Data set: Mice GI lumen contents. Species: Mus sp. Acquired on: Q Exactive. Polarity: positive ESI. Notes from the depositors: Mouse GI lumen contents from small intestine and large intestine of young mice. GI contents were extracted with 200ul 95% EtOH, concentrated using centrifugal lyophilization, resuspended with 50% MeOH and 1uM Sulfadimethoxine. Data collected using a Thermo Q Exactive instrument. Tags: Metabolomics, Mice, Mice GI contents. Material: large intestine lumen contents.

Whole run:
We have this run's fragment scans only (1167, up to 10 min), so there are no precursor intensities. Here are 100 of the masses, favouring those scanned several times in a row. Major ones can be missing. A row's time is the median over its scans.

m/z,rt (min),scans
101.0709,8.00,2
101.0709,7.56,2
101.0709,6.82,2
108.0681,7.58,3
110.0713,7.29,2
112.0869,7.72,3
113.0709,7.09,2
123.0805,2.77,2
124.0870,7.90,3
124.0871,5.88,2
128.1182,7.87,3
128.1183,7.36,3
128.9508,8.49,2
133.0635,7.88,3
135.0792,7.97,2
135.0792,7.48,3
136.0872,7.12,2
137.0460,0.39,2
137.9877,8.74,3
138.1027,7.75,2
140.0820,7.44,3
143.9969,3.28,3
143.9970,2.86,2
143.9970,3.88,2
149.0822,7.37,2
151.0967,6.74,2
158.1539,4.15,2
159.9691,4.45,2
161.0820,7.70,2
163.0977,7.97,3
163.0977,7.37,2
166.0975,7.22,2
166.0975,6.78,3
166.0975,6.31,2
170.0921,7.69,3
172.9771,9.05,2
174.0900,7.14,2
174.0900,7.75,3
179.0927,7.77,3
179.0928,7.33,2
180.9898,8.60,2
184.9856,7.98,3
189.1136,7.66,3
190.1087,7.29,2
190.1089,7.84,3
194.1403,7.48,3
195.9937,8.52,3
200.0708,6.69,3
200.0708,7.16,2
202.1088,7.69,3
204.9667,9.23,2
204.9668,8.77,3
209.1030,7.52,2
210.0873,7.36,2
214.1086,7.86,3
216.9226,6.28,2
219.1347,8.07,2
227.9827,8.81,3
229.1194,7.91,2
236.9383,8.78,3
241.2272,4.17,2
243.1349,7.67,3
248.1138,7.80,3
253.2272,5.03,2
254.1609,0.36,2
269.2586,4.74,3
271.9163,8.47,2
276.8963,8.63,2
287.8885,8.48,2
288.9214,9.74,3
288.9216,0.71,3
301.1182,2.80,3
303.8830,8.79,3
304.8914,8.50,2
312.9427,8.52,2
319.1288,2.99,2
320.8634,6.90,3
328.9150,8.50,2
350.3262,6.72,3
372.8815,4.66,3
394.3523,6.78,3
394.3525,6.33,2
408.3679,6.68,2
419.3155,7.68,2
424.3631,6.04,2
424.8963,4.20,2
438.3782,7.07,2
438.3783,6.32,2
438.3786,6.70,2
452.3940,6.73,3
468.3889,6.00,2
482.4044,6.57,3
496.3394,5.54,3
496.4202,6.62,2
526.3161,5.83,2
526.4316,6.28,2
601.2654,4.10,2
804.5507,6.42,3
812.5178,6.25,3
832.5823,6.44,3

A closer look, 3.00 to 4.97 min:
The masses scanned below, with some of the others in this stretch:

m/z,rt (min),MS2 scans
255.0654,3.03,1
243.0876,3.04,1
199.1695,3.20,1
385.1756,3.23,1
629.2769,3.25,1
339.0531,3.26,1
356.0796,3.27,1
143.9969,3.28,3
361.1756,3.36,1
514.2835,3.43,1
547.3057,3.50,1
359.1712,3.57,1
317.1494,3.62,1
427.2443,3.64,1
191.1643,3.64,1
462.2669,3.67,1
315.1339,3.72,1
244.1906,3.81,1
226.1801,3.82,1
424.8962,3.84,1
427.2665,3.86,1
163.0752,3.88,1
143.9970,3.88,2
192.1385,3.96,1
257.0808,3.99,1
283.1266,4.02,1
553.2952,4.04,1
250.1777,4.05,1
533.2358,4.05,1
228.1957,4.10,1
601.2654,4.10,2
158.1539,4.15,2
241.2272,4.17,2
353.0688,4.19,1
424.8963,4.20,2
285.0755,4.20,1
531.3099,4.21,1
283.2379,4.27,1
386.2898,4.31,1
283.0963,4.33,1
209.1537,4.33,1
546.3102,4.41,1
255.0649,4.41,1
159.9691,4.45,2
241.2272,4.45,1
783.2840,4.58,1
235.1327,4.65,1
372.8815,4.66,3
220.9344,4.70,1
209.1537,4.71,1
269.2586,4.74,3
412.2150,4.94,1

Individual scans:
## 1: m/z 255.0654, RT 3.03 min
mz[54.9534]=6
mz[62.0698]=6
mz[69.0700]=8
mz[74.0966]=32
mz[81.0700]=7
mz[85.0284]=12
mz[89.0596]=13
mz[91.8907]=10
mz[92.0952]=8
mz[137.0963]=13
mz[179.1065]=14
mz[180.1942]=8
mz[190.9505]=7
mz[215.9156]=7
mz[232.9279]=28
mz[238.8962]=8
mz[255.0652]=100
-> Best ion formula, uncertain: C15H11O4+. This scan alone may not settle the call.

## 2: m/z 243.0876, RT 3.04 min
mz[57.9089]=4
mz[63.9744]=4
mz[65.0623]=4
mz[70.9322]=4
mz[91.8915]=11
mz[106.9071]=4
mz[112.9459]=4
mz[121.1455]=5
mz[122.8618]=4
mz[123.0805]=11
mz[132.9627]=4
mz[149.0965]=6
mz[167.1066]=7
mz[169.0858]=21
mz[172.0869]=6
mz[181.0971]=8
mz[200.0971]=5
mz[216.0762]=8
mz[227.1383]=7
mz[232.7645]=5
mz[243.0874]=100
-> Best ion formula, uncertain: C12H11N4O2+.

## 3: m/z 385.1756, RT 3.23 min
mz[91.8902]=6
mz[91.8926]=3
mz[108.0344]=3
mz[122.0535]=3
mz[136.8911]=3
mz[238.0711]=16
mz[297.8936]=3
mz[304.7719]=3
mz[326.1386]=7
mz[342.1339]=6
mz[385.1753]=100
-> Best ion formula, uncertain: C21H25N2O5+. Estimated probability 0.65.
Assigned peaks:
- 385.1753 = C21H25N2O5+ precursor
- 342.1339 = C19H20NO5+
- 326.1386 = C19H20NO4+
- 238.0711 = C11H12NO5+

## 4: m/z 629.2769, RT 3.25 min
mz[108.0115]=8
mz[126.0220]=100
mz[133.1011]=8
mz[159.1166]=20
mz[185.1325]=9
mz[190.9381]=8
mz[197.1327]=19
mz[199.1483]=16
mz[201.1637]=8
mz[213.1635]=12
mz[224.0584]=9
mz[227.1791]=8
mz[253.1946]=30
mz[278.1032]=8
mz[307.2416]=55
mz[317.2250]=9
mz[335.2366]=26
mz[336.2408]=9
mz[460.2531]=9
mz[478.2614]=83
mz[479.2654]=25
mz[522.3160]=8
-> Likely formula C26H45NO11S2 ([M+NH4]+, ion C26H49N2O11S2+). Estimated probability 0.82.
Assigned peaks:
- 460.2531 = C22H38NO9+
- 317.2250 = C16H33N2O2S+
- 253.1946 = C19H25+
- 227.1791 = C17H23+
- 224.0584 = C7H14NO5S+
- 213.1635 = C16H21+
- 201.1637 = C15H21+
- 199.1483 = C15H19+
- 197.1327 = C15H17+
- 185.1325 = C14H17+
- 159.1166 = C12H15+
- 133.1011 = C10H13+
- 126.0220 = C2H8NO3S+
- 108.0115 = C2H6NO2S+

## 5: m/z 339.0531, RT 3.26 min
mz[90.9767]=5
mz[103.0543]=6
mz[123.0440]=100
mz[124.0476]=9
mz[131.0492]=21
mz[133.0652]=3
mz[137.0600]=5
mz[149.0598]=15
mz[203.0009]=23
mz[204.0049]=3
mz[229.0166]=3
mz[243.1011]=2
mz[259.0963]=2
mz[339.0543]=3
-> Likely formula C15H14O7S ([M+H]+, ion C15H15O7S+). Estimated probability 0.75.
Assigned peaks:
- 339.0543 = C15H15O7S+ precursor
- 203.0009 = C7H7O5S+
- 149.0598 = C9H9O2+
- 137.0600 = C8H9O2+
- 131.0492 = C9H7O+
- 123.0440 = C7H7O2+
- 103.0543 = C8H7+
Structure candidates for C15H14O7S [M+H]+, most likely first:
- O=S(=O)(O)Oc1cc(C2CCc3ccc(O)cc3O2)ccc1O (in silico) (0.05)
- O=S(=O)(O)Oc1cccc(C2Oc3cc(O)ccc3CC2O)c1 (0.05)
- O=S(=O)(O)Oc1ccc2c(c1)OC(c1ccc(O)c(O)c1)CC2 (in silico) (0.04)
- other (0.86)

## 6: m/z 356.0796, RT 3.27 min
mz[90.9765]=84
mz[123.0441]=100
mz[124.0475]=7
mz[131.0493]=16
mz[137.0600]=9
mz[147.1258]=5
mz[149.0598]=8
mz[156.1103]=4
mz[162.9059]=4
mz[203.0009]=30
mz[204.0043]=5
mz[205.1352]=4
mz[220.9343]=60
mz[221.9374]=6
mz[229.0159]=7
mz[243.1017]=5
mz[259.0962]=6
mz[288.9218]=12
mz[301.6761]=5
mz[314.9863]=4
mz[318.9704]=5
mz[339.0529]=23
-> Appears at about the same time as scan 5, and together they fit one molecule, C15H14O7S, as [M+H]+ there and [M+NH4]+ here. That would make the ion C15H18NO7S+.
Assigned peaks:
- 339.0529 = C15H15O7S+
- 259.0962 = C15H15O4+
- 229.0159 = C9H9O5S+
- 203.0009 = C7H7O5S+
- 149.0598 = C9H9O2+
- 137.0600 = C8H9O2+
- 131.0493 = C9H7O+
- 123.0441 = C7H7O2+

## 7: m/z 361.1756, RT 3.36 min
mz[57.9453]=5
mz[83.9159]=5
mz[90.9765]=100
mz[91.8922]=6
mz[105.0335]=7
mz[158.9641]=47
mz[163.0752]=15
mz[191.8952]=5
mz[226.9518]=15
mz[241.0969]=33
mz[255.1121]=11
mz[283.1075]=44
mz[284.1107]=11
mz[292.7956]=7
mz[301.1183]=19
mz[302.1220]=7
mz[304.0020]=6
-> Ion formula C19H25N2O5+; adduct and structure open. This scan alone may not settle the call. Some main peaks are unassigned, so the spectrum may be mixed.

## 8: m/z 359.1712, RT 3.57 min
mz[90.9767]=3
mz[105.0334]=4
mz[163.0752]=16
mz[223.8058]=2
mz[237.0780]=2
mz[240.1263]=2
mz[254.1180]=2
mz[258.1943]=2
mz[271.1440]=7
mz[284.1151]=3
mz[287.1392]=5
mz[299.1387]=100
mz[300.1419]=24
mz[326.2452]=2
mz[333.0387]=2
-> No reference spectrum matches. Ranked ion formulas (unconfirmed): C18H23N4O4+, score 0.33.

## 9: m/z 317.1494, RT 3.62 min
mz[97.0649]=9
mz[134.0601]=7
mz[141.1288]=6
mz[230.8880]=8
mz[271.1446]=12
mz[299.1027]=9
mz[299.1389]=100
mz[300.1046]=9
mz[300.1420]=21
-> Best ion formula, uncertain: C17H21N2O4+. Estimated probability 0.53.
Assigned peaks:
- 299.1389 = C17H19N2O3+
- 271.1446 = C16H19N2O2+
- 134.0601 = C8H8NO+
- 97.0649 = C6H9O+

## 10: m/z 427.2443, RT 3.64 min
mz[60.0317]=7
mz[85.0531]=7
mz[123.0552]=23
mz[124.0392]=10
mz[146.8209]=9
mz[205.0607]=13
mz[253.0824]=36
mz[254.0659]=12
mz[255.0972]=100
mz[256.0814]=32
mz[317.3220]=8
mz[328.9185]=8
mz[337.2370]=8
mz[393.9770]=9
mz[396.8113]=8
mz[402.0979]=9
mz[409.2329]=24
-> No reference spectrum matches. Ranked ion formulas (unconfirmed): C21H35N2O7+, score 0.52. Top candidate: [M+H]+ of C21H34N2O7. If C21H35N2O7+: fragment formulas: 409.2329 C21H33N2O6+, 337.2370 C20H33O4+, 256.0814 C11H14NO6+, 255.0972 C11H15N2O5+, 254.0659 C11H12NO6+, 253.0824 C11H13N2O5+, 205.0607 C10H9N2O3+, 124.0392 C6H6NO2+, 123.0552 C6H7N2O+. Mass differences fit H2O to 409.2329.

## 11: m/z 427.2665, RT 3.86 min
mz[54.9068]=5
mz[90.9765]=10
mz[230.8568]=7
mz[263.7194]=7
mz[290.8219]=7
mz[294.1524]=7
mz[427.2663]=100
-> Best ion formula, uncertain: C21H40NaO7+. Another ion of the same compound would help confirm this.

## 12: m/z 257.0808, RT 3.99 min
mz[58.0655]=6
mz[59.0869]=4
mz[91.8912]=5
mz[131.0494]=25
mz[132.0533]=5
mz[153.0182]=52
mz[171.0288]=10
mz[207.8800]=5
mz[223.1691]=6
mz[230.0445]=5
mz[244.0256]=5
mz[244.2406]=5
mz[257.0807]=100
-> Likely formula C15H12O4 ([M+H]+, ion C15H13O4+). This scan alone may not settle the call. Estimated probability 0.93.
Assigned peaks:
- 257.0807 = C15H13O4+ precursor
- 153.0182 = C7H5O4+
- 131.0494 = C9H7O+
Structure candidates for C15H12O4 [M+H]+, most likely first:
- O=C1CC(=C2C=CCC=C2)Oc2cc(O)cc(O)c21 (in silico) (0.11)
- O=C1C=C(O)CC(=O)C1=C(O)C=Cc1ccccc1 (in silico) (0.07)
- other (0.82)

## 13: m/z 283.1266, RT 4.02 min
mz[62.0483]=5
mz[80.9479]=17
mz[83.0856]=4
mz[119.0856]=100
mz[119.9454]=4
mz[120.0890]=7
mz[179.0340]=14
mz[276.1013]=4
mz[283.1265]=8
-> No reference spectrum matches. Ranked ion formulas (unconfirmed): C17H19N2S+, score 0.15. Small ions: 119.0856 C9H11+.

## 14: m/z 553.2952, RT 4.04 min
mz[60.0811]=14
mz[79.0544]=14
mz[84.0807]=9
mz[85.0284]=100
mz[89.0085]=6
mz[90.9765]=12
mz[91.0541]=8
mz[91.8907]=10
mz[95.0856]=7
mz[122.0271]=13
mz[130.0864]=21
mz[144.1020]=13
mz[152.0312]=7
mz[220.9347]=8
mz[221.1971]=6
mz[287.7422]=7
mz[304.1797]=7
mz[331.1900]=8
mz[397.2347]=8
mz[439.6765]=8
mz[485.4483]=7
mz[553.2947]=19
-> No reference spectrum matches. Formula: undetermined. Small ions: 144.1020 C7H14NO2+, 130.0864 C6H12NO2+, 95.0856 C7H11+, 91.0541 C7H7+, 85.0284 C4H5O2+, 84.0807 C5H10N+, 79.0544 C6H7+, 60.0811 C3H10N+.

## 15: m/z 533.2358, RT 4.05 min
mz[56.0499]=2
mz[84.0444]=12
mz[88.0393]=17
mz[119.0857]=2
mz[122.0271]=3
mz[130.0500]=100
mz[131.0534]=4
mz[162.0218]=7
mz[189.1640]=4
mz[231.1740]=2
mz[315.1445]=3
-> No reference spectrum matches. Formula: undetermined. Small ions: 130.0500 C5H8NO3+, 88.0393 C3H6NO2+, 84.0444 C4H6NO+.

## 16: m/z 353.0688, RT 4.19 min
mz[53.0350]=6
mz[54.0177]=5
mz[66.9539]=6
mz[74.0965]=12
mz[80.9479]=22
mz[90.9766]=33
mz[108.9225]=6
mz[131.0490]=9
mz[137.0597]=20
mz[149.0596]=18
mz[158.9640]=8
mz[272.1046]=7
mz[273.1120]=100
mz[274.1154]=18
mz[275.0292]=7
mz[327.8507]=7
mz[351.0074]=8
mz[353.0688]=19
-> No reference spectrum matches. Formula: undetermined. Mass differences fit SO3 to 273.1120. Small ions: 74.0965 C4H12N+.

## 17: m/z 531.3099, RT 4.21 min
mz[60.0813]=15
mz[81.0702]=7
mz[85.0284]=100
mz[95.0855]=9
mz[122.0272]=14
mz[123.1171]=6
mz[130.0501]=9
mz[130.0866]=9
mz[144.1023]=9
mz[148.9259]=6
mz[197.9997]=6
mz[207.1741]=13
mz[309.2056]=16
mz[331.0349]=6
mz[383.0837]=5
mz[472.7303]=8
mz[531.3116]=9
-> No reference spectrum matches. Ranked ion formulas (unconfirmed): C26H47N2O7S+, score 0.60. If C26H47N2O7S+: assigned ions: 309.2056 C18H29O4+, 207.1741 C14H23O+, 144.1023 C7H14NO2+, 130.0866 C6H12NO2+, 130.0501 C5H8NO3+, 123.1171 C9H15+, 122.0272 C3H8NO2S+, 95.0855 C7H11+, 85.0284 C4H5O2+, 81.0702 C6H9+, 60.0813 C3H10N+.

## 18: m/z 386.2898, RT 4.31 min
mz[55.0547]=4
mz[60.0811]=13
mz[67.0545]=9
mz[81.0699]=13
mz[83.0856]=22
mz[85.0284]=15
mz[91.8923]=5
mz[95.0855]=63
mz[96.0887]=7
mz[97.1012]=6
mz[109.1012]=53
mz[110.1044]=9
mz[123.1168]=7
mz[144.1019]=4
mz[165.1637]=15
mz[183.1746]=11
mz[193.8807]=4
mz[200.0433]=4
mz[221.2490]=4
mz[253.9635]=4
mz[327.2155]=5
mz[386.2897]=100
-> Likely formula C21H39NO5 ([M+H]+, ion C21H40NO5+). Estimated probability 0.82.
Assigned peaks:
- 386.2897 = C21H40NO5+ precursor
- 327.2155 = C18H31O5+
- 183.1746 = C12H23O+
- 165.1637 = C12H21+
- 144.1019 = C7H14NO2+
- 123.1168 = C9H15+
- 109.1012 = C8H13+
- 97.1012 = C7H13+
- 95.0855 = C7H11+
- 85.0284 = C4H5O2+
- 83.0856 = C6H11+
- 81.0699 = C6H9+
- 67.0545 = C5H7+
- 60.0811 = C3H10N+
- 55.0547 = C4H7+

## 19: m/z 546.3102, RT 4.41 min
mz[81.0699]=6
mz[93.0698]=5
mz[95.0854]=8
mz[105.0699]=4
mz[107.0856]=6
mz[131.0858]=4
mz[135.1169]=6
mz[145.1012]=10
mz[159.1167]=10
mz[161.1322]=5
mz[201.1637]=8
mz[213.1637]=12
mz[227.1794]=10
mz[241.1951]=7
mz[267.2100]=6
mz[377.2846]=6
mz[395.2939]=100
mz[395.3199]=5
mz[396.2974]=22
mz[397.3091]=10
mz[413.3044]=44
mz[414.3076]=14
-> Likely formula C27H44O8S ([M+NH4]+, ion C27H48NO8S+).

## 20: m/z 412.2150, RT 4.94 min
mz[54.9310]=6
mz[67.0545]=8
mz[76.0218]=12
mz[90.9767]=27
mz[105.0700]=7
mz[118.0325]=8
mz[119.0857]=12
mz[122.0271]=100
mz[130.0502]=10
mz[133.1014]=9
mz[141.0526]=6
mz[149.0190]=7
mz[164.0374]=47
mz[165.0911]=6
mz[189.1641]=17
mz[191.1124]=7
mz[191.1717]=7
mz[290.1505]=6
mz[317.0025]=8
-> Likely formula C21H33NO5S ([M+H]+, ion C21H34NO5S+). Estimated probability 0.88. Likely class: Carboxylic acids and derivatives.
Assigned peaks:
- 189.1641 = C14H21+
- 165.0911 = C10H13O2+
- 164.0374 = C5H10NO3S+
- 133.1014 = C10H13+
- 130.0502 = C5H8NO3+
- 122.0271 = C3H8NO2S+
- 119.0857 = C9H11+
- 118.0325 = C4H8NOS+
- 105.0700 = C8H9+
- 76.0218 = C2H6NS+
- 67.0545 = C5H7+
Structure candidates for C21H33NO5S [M+H]+, most likely first:
- CCCCCCCC=CC=CC=CC(CC(=O)O)SCC(NC(C)=O)C(=O)O (in silico) (0.14)
- CCCCCC=CC=CC=CC(CCCC(=O)O)SCC(NC(C)=O)C(=O)O (in silico) (0.03)
- other (0.83)

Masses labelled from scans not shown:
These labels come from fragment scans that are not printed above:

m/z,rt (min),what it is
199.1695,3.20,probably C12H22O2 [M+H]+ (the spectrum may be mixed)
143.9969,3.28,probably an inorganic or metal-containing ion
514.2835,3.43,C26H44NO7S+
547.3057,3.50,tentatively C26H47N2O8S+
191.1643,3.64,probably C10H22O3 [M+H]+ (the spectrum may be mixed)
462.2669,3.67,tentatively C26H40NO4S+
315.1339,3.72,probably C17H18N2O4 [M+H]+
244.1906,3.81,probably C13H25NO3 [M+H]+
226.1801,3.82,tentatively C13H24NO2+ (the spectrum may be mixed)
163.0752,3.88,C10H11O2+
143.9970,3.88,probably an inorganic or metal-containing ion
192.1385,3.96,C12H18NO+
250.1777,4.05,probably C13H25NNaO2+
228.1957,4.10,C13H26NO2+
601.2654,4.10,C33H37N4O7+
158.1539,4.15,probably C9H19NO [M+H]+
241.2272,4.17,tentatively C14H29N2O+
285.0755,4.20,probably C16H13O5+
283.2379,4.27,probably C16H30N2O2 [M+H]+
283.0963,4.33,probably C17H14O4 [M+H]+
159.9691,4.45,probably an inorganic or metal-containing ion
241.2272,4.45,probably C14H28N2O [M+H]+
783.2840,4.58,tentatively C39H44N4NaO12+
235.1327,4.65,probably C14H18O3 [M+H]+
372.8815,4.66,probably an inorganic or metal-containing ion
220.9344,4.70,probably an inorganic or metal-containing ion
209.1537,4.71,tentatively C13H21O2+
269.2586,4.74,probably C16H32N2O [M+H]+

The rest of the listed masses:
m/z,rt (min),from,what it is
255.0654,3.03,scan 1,tentatively C15H11O4+
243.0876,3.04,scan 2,tentatively C12H11N4O2+
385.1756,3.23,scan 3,tentatively C21H25N2O5+
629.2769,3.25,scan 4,probably C26H45NO11S2 [M+NH4]+
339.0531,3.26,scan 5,probably C15H14O7S [M+H]+
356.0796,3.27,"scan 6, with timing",probably [M+NH4]+ of the molecule that gives 339.0531 (C15H14O7S)
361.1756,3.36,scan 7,probably C19H25N2O5+ (the spectrum may be mixed)
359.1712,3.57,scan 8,unknown
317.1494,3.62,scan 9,tentatively C17H21N2O4+
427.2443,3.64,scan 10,unknown
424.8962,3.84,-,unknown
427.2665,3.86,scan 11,tentatively C21H40NaO7+
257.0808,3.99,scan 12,probably C15H12O4 [M+H]+
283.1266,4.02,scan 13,unknown
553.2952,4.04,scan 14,unknown
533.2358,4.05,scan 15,unknown
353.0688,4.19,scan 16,unknown
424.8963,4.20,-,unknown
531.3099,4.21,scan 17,unknown
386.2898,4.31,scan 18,probably C21H39NO5 [M+H]+
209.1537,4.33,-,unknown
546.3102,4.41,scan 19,probably C27H44O8S [M+NH4]+
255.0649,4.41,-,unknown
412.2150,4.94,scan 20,probably C21H33NO5S [M+H]+

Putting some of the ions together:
- At 3.26 min, 2 masses probably come from one molecule, C15H14O7S: 339.0531 [M+H]+ and 356.0796 [M+NH4]+.